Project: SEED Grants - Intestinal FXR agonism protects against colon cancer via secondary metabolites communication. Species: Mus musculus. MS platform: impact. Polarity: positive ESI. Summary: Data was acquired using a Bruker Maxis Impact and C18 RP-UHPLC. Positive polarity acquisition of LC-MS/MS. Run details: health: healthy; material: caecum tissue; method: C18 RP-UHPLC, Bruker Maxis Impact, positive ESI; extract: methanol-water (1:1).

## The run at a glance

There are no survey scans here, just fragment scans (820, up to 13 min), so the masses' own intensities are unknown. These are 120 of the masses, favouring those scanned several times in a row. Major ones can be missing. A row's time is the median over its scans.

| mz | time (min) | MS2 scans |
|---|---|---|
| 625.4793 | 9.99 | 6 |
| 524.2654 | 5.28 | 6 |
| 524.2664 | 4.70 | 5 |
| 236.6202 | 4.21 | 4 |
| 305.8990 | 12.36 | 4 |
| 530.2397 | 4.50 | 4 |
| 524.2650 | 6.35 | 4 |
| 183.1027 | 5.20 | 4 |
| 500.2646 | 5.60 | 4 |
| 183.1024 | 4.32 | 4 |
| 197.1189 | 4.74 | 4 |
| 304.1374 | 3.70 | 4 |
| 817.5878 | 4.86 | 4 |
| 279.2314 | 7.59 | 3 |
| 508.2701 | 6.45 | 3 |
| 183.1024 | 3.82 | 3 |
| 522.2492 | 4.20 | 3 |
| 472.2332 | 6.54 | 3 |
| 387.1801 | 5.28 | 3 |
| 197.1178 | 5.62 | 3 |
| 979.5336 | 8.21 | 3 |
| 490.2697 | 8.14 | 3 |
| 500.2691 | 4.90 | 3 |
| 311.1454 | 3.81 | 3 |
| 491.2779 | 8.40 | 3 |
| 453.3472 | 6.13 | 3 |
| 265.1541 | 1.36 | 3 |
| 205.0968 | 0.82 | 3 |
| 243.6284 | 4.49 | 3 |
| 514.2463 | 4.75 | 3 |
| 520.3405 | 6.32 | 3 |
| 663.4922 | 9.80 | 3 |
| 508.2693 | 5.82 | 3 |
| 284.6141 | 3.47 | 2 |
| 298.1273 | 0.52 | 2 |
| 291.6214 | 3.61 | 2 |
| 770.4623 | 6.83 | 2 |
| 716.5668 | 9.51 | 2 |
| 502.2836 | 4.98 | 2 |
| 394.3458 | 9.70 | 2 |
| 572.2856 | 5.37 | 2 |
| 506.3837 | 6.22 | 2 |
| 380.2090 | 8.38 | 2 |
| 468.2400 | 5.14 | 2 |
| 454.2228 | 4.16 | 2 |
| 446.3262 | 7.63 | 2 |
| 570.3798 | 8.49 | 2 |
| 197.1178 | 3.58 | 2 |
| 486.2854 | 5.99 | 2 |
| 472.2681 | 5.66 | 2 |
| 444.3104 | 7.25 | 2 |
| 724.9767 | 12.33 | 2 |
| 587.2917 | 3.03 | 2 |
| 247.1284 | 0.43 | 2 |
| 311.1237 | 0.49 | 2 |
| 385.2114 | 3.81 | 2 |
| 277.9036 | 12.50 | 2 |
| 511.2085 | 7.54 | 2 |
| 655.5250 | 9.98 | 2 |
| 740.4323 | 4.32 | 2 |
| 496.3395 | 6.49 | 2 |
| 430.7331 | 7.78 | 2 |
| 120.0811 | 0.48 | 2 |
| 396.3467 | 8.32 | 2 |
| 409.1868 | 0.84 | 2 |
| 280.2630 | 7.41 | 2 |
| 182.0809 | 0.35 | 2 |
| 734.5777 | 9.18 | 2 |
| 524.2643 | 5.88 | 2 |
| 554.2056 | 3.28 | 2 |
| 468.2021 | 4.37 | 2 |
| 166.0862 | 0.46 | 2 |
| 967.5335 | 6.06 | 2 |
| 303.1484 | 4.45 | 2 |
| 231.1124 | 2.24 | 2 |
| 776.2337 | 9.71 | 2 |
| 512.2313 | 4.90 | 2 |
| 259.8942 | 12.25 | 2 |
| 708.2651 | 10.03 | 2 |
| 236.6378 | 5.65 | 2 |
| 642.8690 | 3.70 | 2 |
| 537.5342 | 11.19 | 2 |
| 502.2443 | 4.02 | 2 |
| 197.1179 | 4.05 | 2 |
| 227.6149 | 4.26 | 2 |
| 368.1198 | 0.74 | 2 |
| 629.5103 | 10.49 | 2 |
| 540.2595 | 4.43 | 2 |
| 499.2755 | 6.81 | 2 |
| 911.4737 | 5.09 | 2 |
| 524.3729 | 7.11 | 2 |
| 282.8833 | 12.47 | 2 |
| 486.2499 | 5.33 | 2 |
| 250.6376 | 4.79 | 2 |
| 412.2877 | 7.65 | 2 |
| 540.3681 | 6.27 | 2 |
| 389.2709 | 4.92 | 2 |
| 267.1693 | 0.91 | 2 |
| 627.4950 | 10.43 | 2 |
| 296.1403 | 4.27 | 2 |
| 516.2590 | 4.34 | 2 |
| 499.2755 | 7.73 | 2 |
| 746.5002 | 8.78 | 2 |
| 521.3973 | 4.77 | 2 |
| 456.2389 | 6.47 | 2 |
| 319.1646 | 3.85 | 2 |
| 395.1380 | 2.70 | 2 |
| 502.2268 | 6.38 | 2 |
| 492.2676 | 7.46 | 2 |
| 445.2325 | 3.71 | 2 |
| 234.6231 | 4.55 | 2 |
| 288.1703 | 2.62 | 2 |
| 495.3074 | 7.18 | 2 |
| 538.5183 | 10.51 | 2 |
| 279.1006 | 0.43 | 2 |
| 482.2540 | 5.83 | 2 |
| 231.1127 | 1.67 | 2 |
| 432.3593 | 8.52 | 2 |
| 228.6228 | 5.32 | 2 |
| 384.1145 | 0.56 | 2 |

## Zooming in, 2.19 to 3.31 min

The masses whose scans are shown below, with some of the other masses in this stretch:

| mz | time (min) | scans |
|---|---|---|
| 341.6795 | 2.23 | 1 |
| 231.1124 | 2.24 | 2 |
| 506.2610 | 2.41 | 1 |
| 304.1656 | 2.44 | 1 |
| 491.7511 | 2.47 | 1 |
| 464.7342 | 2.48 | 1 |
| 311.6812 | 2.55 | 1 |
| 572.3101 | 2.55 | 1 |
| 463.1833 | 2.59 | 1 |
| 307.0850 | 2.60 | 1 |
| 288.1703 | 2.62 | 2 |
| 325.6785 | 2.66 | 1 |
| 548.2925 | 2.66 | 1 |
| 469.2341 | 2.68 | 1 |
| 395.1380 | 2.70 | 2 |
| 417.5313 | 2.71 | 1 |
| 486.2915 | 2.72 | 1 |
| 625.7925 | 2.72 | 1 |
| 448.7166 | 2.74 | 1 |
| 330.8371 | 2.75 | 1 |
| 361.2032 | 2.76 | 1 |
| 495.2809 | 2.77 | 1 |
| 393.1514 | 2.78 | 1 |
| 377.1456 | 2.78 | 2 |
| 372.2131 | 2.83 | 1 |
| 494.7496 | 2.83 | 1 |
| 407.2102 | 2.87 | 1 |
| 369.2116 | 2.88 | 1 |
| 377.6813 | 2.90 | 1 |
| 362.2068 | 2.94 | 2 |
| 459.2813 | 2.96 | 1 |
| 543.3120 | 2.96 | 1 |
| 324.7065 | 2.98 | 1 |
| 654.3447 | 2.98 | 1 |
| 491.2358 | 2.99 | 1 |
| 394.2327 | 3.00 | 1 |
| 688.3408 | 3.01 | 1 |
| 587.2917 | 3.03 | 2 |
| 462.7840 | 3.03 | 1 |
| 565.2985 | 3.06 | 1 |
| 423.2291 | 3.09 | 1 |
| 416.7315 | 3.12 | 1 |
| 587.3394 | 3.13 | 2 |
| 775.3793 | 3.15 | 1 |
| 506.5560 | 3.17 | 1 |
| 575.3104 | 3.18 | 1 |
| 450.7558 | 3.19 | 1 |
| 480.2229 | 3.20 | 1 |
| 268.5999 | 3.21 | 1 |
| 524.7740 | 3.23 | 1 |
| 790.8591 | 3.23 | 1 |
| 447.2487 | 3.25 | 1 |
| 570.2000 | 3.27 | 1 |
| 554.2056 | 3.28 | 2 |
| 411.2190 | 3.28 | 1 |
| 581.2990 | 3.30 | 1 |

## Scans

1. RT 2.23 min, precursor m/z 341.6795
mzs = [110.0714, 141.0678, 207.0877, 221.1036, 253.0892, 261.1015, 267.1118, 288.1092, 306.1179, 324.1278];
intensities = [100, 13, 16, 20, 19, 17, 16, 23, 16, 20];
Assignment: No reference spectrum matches. No formula scored well. Fragments with one fitting formula: 110.0714 C5H8N3+. Commonly read as 110.0714 (histidine immonium), though other structures fit.

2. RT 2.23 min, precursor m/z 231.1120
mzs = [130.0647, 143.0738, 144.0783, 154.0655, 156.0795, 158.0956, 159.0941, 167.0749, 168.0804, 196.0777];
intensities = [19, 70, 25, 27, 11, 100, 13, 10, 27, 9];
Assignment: [M+H]+ of C13H14N2O2, probably Tetrahydroharman-3-carboxylic acid, CC1NC(C(=O)O)Cc2c1[nH]c1ccccc21. (p = 0.80). Class: Harmala alkaloids. A better scan would help confirm this.
Peak assignments:
- 168.0804 C12H10N+ (loss of CH5NO2)
- 158.0956 C11H12N+ (loss of C2H3NO2)
- 154.0655 C11H8N+ (loss of C2H7NO2)
- 143.0738 C10H9N+•
- 130.0647 C9H8N+ indolylmethyl (quinolinium)
Chance of each structure for C13H14N2O2 [M+H]+:
- Tetrahydroharman-3-carboxylic acid, CC1NC(C(=O)O)Cc2c1[nH]c1ccccc21 80%
- not listed 20%

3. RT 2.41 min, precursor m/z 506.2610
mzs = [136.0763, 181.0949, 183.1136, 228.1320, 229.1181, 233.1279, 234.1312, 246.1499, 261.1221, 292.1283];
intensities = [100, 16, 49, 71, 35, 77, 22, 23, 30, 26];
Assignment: Ion C24H36N5O7+, likely [M+H]+ of C24H35N5O7; structure open. (p = 0.96).
Peak assignments:
- 292.1283 C14H18N3O4+
- 261.1221 C12H15N5O2+•
- 233.1279 C13H17N2O2+
- 229.1181 C10H17N2O4+
- 136.0763 C8H10NO+
Chance of each structure for C24H35N5O7 [M+H]+:
- CC(C)C(NC(=O)C(CCC(N)=O)NC(=O)C(Cc1ccc(O)cc1)NC(=O)C1CCCN1)C(=O)O (in silico) 23%
- not listed 77%

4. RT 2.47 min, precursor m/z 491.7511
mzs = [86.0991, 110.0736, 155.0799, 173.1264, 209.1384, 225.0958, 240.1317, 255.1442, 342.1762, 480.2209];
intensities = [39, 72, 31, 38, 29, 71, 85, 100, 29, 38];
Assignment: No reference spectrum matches. No formula scored well.

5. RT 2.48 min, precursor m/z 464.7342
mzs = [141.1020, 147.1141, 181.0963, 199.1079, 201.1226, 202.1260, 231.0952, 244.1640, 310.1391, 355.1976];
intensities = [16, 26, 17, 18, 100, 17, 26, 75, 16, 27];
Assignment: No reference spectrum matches. No formula scored well. Fragments with one fitting formula: 141.1020 C7H13N2O+.

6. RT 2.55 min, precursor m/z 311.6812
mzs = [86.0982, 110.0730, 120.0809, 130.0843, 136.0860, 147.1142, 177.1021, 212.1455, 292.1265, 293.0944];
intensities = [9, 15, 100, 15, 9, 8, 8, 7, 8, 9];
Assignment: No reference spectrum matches. No formula scored well.

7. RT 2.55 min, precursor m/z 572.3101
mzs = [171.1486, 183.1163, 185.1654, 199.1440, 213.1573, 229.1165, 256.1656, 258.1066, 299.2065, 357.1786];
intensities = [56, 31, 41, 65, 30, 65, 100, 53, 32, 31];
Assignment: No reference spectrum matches. No formula scored well.

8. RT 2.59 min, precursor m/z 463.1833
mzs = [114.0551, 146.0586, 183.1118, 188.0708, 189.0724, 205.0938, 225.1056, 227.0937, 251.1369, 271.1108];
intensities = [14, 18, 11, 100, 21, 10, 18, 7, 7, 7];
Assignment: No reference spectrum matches. No formula scored well. Fragments with one fitting formula: 114.0551 C5H8NO2+.

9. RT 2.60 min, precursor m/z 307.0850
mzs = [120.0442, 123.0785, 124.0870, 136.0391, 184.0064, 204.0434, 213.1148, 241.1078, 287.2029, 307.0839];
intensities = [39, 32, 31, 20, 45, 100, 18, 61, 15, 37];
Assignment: Ion C13H15N4O3S+, likely [M+H]+ of C13H14N4O3S; structure open. (p = 0.92). Class: Benzene and substituted derivatives.
Peak assignments:
- 307.0839 C13H15N4O3S+ precursor
- 241.1078 C13H13N4O+ (loss of H2O2S)
- 204.0434 C6H10N3O3S+
- 184.0064 C7H6NO3S+
- 136.0391 C7H6NO2+
- 124.0870 C6H10N3+
- 123.0785 C6H9N3+•
- 120.0442 C7H6NO+
Chance of each structure for C13H14N4O3S [M+H]+:
- Cc1cc(C)nc(NS(=O)(=O)c2ccc(NC=O)cc2)n1 45%
- C=Nc1ccc(S(=O)(=O)Nc2nc(C)cc(C)n2)cc1O (in silico) 4%
- not listed 51%

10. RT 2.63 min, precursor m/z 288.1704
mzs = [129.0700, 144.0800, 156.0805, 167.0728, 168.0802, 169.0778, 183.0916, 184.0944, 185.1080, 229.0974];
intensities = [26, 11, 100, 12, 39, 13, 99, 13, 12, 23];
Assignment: Tentative composition C16H22N3O2+. (p = 0.62).
Peak assignments:
- 229.0974 C13H13N2O2+ (loss of C3H9N)
- 185.1080 C12H13N2+
- 168.0802 C12H10N+
- 167.0728 C12H9N+•
- 156.0805 C11H10N+
- 144.0800 C10H10N+
- 129.0700 C10H9+

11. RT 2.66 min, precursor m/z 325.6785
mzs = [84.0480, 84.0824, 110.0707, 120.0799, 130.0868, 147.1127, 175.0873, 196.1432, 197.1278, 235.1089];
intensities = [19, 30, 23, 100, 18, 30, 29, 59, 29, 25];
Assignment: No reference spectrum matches. No formula scored well. Fragments with one fitting formula: 110.0707 C5H8N3+. Commonly read as 110.0707 (histidine immonium), though other structures fit.

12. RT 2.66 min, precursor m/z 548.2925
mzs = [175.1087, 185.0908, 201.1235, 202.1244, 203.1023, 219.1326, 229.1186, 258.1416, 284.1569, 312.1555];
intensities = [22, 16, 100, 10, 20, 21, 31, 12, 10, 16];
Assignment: Ion C23H42N5O10+, likely [M+H]+ of C23H41N5O10; structure open. (p = 0.96).
Peak assignments:
- 312.1555 C14H22N3O5+
- 284.1569 C8H22N5O6+
- 258.1416 C6H20N5O6+
- 229.1186 C10H17N2O4+
- 203.1023 C8H15N2O4+
- 201.1235 C9H17N2O3+
- 185.0908 C6H11N5O2+•

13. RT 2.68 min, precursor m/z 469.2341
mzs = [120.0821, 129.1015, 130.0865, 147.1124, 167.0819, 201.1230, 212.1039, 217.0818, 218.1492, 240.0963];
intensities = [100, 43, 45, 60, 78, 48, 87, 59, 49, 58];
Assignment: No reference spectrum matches. No formula scored well. Fragments with one fitting formula: 167.0819 C8H11N2O2+, 147.1124 C6H15N2O2+, 130.0865 C6H12NO2+.

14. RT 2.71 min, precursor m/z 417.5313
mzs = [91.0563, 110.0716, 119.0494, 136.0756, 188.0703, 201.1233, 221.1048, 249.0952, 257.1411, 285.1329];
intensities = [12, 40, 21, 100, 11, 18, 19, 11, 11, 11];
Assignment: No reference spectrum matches. No formula scored well. Fragments with one fitting formula: 136.0756 C8H10NO+. Commonly read as 136.0756 (tyrosine immonium), though other structures fit.

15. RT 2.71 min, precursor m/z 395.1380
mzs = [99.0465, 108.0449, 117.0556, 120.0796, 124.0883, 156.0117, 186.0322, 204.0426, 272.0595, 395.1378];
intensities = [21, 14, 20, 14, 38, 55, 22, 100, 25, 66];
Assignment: Ion C17H23N4O5S+, likely [M+H]+ of C17H22N4O5S; structure open. (p = 0.90). Class: Benzene and substituted derivatives.
Peak assignments:
- 395.1378 C17H23N4O5S+ precursor
- 272.0595 C11H14NO5S+
- 186.0322 C6H8N3O2S+
- 156.0117 C6H6NO2S+
- 108.0449 C6H6NO+
Chance of each structure for C17H22N4O5S [M+H]+:
- Cc1cc(C)nc(NS(=O)(=O)c2ccc(NC3CC(O)C(CO)O3)cc2)n1 (in silico) 17%
- not listed 83%

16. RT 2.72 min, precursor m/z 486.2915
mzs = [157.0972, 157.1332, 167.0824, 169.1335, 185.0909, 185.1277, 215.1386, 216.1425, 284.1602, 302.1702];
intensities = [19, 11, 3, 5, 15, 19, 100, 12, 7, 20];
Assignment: Ion C22H40N5O7+, likely [M+H]+ of C22H39N5O7; structure open. (p = 0.97). Class: Polypeptides.
Peak assignments:
- 302.1702 C13H24N3O5+
- 284.1602 C13H22N3O4+
- 215.1386 C10H19N2O3+
- 185.1277 C9H17N2O2+
- 185.0909 C6H11N5O2+•
- 169.1335 C9H17N2O+
- 157.1332 C8H17N2O+
- 157.0972 C7H13N2O2+
Chance of each structure for C22H39N5O7 [M+H]+:
- CC(C)CC(N)C(=O)NC(C)C(=O)NC(CO)C(=O)N1CCCC1C(=O)NC(C(=O)O)C(C)C (in silico) 9%
- CC(C)CC(NC(=O)C(C)N)C(=O)NC(CO)C(=O)N1CCCC1C(=O)NC(C(=O)O)C(C)C (in silico) 3%
- not listed 88%

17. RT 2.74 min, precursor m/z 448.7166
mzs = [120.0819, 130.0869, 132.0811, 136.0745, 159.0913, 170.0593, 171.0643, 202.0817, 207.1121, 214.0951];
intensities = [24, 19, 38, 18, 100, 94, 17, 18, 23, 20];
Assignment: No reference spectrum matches. No formula scored well. Fragments with one fitting formula: 159.0913 C10H11N2+, 132.0811 C9H10N+, 130.0869 C6H12NO2+. Commonly read as 159.0913 (tryptophan immonium), though other structures fit.

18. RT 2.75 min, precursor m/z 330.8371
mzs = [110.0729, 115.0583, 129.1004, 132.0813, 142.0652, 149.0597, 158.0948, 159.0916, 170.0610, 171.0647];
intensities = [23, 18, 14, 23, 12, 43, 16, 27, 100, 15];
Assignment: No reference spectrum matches. No formula scored well.

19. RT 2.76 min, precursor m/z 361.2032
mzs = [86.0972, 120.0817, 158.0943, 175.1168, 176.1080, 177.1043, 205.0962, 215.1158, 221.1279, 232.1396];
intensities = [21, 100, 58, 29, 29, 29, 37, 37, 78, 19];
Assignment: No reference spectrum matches. No formula scored well.

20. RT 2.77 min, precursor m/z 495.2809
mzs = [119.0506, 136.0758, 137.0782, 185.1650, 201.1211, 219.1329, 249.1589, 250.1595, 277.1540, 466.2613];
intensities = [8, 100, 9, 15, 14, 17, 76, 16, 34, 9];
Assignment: Ion C24H39N4O7+, likely [M+H]+ of C24H38N4O7; structure open. (p = 0.73).
Peak assignments:
- 277.1540 C15H21N2O3+
- 249.1589 C14H21N2O2+
- 185.1650 C10H21N2O+
- 136.0758 C8H10NO+

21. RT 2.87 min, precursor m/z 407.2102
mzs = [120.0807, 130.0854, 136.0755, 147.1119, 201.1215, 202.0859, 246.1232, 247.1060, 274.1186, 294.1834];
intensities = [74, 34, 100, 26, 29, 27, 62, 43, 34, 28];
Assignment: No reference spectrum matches. No formula scored well. Fragments with one fitting formula: 136.0755 C8H10NO+, 120.0807 C8H10N+. Commonly read as 136.0755 (tyrosine immonium), 120.0807 (phenylalanine immonium), though other structures fit.

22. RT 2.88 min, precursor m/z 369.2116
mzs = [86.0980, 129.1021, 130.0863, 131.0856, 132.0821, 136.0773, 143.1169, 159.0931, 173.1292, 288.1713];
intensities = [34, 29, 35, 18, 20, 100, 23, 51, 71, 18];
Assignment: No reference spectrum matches. No formula scored well. Fragments with one fitting formula: 131.0856 C10H11+, 130.0863 C6H12NO2+, 129.1021 C6H13N2O+.

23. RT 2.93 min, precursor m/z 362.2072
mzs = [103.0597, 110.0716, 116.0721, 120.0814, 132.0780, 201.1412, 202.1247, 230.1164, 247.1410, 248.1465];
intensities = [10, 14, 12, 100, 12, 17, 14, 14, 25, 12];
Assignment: Ion C19H28N3O4+, likely [M+H]+ of C19H27N3O4; structure open. (p = 0.70).
Peak assignments:
- 120.0814 C8H10N+
- 110.0716 C5H8N3+
Chance of each structure for C19H27N3O4 [M+H]+:
- Phe-Val-Pro, CC(C)C(NC(=O)C(N)Cc1ccccc1)C(=O)N1CCCC1C(=O)O 15%
- Val-Phe-Pro, CC(C)C(N)C(=O)NC(Cc1ccccc1)C(=O)N1CCCC1C(=O)O 5%
- not listed 80%

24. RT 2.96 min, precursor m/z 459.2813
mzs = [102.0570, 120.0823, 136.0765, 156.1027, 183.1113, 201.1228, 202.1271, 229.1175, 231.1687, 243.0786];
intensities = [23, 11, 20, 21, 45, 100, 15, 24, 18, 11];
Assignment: Ion C21H39N4O7+, likely [M+H]+ of C21H38N4O7; structure open. A better scan would help confirm this. (p = 0.70).
Peak assignments:
- 229.1175 C10H17N2O4+
- 201.1228 C9H17N2O3+
- 156.1027 C8H14NO2+
- 136.0765 C8H10NO+

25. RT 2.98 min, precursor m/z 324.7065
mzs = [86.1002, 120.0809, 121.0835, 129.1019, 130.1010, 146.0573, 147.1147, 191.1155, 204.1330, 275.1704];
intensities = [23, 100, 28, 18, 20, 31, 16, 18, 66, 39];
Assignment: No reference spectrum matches. No formula scored well. Fragments with one fitting formula: 120.0809 C8H10N+. Commonly read as 120.0809 (phenylalanine immonium), though other structures fit.

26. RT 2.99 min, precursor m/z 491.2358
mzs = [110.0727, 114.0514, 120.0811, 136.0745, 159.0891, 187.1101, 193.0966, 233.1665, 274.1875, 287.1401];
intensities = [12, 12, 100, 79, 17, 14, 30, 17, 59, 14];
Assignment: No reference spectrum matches. No formula scored well. Fragments with one fitting formula: 120.0811 C8H10N+. Commonly read as 120.0811 (phenylalanine immonium), though other structures fit.

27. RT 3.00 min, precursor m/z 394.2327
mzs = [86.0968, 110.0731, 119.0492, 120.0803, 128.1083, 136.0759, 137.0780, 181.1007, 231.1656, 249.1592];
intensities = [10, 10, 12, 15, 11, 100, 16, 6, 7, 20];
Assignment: Ion C20H32N3O5+, likely [M+H]+ of C20H31N3O5; structure open. (p = 0.79).
Peak assignments:
- 249.1592 C14H21N2O2+
- 181.1007 C14H13+
- 136.0759 C8H10NO+
- 120.0803 C8H10N+
- 119.0492 C8H7O+
- 86.0968 C5H12N+
Chance of each structure for C20H31N3O5 [M+H]+:
- Tyr-Leu-Val, CC(C)CC(NC(=O)C(N)Cc1ccc(O)cc1)C(=O)NC(C(=O)O)C(C)C 20%
- Tyr-Ile-Val, CCC(C)C(NC(=O)C(N)Cc1ccc(O)cc1)C(=O)NC(C(=O)O)C(C)C 12%
- Tyr-Val-Leu, CC(C)CC(NC(=O)C(NC(=O)C(N)Cc1ccc(O)cc1)C(C)C)C(=O)O 8%
- Tyr-Val-Ile, CCC(C)C(NC(=O)C(NC(=O)C(N)Cc1ccc(O)cc1)C(C)C)C(=O)O 7%
- Leu-Tyr-Val, CC(C)CC(N)C(=O)NC(Cc1ccc(O)cc1)C(=O)NC(C(=O)O)C(C)C 4%
- not listed 49%

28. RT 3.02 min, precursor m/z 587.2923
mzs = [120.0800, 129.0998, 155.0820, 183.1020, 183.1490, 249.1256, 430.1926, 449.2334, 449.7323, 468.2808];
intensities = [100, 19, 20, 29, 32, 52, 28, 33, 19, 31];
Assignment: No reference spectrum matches. No formula scored well. Fragments with one fitting formula: 155.0820 C7H11N2O2+.

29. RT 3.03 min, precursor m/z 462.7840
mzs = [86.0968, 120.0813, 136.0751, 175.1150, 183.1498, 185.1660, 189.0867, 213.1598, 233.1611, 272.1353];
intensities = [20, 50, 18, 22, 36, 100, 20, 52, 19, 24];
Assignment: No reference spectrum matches. No formula scored well. Fragments with one fitting formula: 120.0813 C8H10N+, 86.0968 C5H12N+. Commonly read as 120.0813 (phenylalanine immonium), 86.0968 (leucine or isoleucine immonium), though other structures fit.

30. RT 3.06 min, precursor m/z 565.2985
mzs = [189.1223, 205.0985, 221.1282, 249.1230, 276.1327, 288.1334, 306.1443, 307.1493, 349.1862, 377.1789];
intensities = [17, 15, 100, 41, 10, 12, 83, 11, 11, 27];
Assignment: Ion C26H41N6O8+, likely [M+H]+ of C26H40N6O8; structure open. (p = 0.97). Class: Polypeptides.
Peak assignments:
- 377.1789 C13H25N6O7+
- 306.1443 C15H20N3O4+
- 288.1334 C15H18N3O3+
- 249.1230 C13H17N2O3+
- 221.1282 C12H17N2O2+

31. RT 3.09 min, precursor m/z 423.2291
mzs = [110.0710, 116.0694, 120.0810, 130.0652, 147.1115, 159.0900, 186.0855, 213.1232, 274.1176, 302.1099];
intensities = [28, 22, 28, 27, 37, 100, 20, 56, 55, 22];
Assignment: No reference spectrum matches. No formula scored well. Fragments with one fitting formula: 130.0652 C9H8N+, 120.0810 C8H10N+, 110.0710 C5H8N3+. Commonly read as 130.0652 (indole methylene), 120.0810 (phenylalanine immonium), 110.0710 (histidine immonium), though other structures fit.

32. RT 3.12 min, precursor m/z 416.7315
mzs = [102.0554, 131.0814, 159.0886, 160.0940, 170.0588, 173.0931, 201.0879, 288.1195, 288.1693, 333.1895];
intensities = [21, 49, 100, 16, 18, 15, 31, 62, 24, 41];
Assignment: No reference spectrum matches. No formula scored well. Fragments with one fitting formula: 131.0814 C5H11N2O2+, 102.0554 C4H8NO2+.

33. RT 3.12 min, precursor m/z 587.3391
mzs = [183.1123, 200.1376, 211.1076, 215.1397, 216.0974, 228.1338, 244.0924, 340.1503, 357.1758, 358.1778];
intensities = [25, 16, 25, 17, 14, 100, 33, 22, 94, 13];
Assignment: Ion C26H47N6O9+, likely [M+H]+ of C26H46N6O9; structure open. (p = 0.92).
Peak assignments:
- 357.1758 C15H25N4O6+
- 340.1503 C15H22N3O6+
- 244.0924 C9H14N3O5+
- 228.1338 C10H18N3O3+
- 216.0974 C8H14N3O4+
- 215.1397 C10H19N2O3+
- 211.1076 C10H15N2O3+

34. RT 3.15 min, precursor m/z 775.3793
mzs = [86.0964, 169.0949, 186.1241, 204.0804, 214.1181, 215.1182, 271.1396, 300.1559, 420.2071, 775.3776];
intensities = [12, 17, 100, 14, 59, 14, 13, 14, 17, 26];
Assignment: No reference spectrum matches. No formula scored well. Fragments with one fitting formula: 86.0964 C5H12N+.

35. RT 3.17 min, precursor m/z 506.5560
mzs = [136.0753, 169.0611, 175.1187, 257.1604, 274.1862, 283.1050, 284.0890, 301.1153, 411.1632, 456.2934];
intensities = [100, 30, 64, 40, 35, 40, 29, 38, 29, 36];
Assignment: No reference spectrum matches. No formula scored well. Fragments with one fitting formula: 169.0611 C7H9N2O3+.

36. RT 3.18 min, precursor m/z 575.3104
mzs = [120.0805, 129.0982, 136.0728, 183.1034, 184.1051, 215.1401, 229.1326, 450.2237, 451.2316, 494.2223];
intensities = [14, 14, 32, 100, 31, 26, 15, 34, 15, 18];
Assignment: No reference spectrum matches. No formula scored well. Fragments with one fitting formula: 120.0805 C8H10N+.

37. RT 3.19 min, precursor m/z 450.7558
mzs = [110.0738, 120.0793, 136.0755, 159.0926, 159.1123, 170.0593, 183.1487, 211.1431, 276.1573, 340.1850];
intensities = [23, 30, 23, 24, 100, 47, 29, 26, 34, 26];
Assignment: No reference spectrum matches. No formula scored well. Fragments with one fitting formula: 136.0755 C8H10NO+. Commonly read as 136.0755 (tyrosine immonium), though other structures fit.

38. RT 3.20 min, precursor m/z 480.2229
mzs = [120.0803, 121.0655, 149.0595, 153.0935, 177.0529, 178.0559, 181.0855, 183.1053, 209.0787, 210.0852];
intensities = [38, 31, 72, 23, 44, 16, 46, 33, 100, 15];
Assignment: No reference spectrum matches. No formula scored well. Fragments with one fitting formula: 120.0803 C8H10N+. Commonly read as 120.0803 (phenylalanine immonium), though other structures fit.

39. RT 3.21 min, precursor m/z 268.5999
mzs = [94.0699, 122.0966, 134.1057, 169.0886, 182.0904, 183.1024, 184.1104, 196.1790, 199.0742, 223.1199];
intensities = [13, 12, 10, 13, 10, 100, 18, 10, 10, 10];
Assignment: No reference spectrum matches. No formula scored well.

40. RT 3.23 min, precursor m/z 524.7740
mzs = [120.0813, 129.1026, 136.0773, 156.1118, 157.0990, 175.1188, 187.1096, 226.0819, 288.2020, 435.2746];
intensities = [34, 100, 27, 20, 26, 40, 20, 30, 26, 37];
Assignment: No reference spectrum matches. No formula scored well. Fragments with one fitting formula: 129.1026 C6H13N2O+, 120.0813 C8H10N+. Commonly read as 120.0813 (phenylalanine immonium), though other structures fit.

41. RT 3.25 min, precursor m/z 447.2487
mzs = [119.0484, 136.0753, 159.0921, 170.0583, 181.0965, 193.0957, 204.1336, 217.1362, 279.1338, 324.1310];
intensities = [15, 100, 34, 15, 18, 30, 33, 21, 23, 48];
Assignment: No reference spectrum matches. No formula scored well. Fragments with one fitting formula: 159.0921 C10H11N2+. Commonly read as 159.0921 (tryptophan immonium), though other structures fit.

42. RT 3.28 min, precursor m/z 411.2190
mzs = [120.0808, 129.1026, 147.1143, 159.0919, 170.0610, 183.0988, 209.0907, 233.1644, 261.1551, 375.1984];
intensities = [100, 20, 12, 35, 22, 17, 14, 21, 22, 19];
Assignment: Ion C23H28FN4O2+, likely [M+H]+ of C23H27FN4O2; structure open. (p = 0.74).
Peak assignments:
- 375.1984 C23H24FN4+ (loss of 2 H2O)
- 233.1644 C14H21N2O+
- 170.0610 C8H9FNO2+
- 129.1026 C6H13N2O+
- 120.0808 C8H10N+
Chance of each structure for C23H24FN3O2 [M+NH4]+:
- Pirenperone, Cc1nc2ccccn2c(=O)c1CCN1CCC(C(=O)c2ccc(F)cc2)CC1 19%
- not listed 81%

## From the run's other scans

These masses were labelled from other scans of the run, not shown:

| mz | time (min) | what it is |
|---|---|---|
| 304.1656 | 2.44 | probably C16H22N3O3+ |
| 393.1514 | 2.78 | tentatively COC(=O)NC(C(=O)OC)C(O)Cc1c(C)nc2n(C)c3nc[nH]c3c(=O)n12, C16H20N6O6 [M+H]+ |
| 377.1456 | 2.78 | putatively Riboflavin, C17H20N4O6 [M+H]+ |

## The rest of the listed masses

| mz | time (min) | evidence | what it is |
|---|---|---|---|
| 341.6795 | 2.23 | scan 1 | not assigned |
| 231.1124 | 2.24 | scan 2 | likely Tetrahydroharman-3-carboxylic acid, C13H14N2O2 [M+H]+ |
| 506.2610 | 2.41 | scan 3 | probably C24H35N5O7 [M+H]+ |
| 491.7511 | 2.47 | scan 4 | not assigned |
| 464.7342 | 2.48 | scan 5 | not assigned |
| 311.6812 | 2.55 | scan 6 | not assigned |
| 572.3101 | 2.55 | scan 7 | not assigned |
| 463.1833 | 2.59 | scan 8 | not assigned |
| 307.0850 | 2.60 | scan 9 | probably C13H14N4O3S [M+H]+ |
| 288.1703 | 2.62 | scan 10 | tentatively C16H22N3O2+ |
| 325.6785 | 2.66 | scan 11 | not assigned |
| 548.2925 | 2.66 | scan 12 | probably C23H41N5O10 [M+H]+ |
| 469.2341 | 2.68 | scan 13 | not assigned |
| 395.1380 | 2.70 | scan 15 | probably C17H22N4O5S [M+H]+ |
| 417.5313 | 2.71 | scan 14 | not assigned |
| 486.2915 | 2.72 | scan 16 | probably C22H39N5O7 [M+H]+ |
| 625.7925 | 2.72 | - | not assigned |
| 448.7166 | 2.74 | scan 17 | not assigned |
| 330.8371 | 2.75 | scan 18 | not assigned |
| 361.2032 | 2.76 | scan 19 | not assigned |
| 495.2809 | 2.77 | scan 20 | probably C24H38N4O7 [M+H]+ |
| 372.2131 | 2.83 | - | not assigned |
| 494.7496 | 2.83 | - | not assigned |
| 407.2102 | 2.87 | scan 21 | not assigned |
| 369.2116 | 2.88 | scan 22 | not assigned |
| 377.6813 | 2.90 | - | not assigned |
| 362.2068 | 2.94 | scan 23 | probably C19H27N3O4 [M+H]+ |
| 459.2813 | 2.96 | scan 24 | probably C21H38N4O7 [M+H]+ |
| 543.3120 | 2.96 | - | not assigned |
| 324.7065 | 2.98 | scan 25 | not assigned |
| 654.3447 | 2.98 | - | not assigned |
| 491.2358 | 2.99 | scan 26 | not assigned |
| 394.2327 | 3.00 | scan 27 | probably C20H31N3O5 [M+H]+ |
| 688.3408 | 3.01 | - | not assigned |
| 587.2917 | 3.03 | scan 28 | not assigned |
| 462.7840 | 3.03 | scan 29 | not assigned |
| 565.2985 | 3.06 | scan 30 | probably C26H40N6O8 [M+H]+ |
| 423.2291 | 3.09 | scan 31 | not assigned |
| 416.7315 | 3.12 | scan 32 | not assigned |
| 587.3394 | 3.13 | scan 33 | probably C26H46N6O9 [M+H]+ |
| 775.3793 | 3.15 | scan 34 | not assigned |
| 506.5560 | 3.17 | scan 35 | not assigned |
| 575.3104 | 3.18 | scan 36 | not assigned |
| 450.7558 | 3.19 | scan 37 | not assigned |
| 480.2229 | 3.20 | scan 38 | not assigned |
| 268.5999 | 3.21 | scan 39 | not assigned |
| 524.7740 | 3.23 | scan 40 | not assigned |
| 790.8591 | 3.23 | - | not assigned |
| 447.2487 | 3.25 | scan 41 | not assigned |
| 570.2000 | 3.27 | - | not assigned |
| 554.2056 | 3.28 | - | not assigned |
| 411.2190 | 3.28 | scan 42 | probably C23H27FN4O2 [M+H]+ |
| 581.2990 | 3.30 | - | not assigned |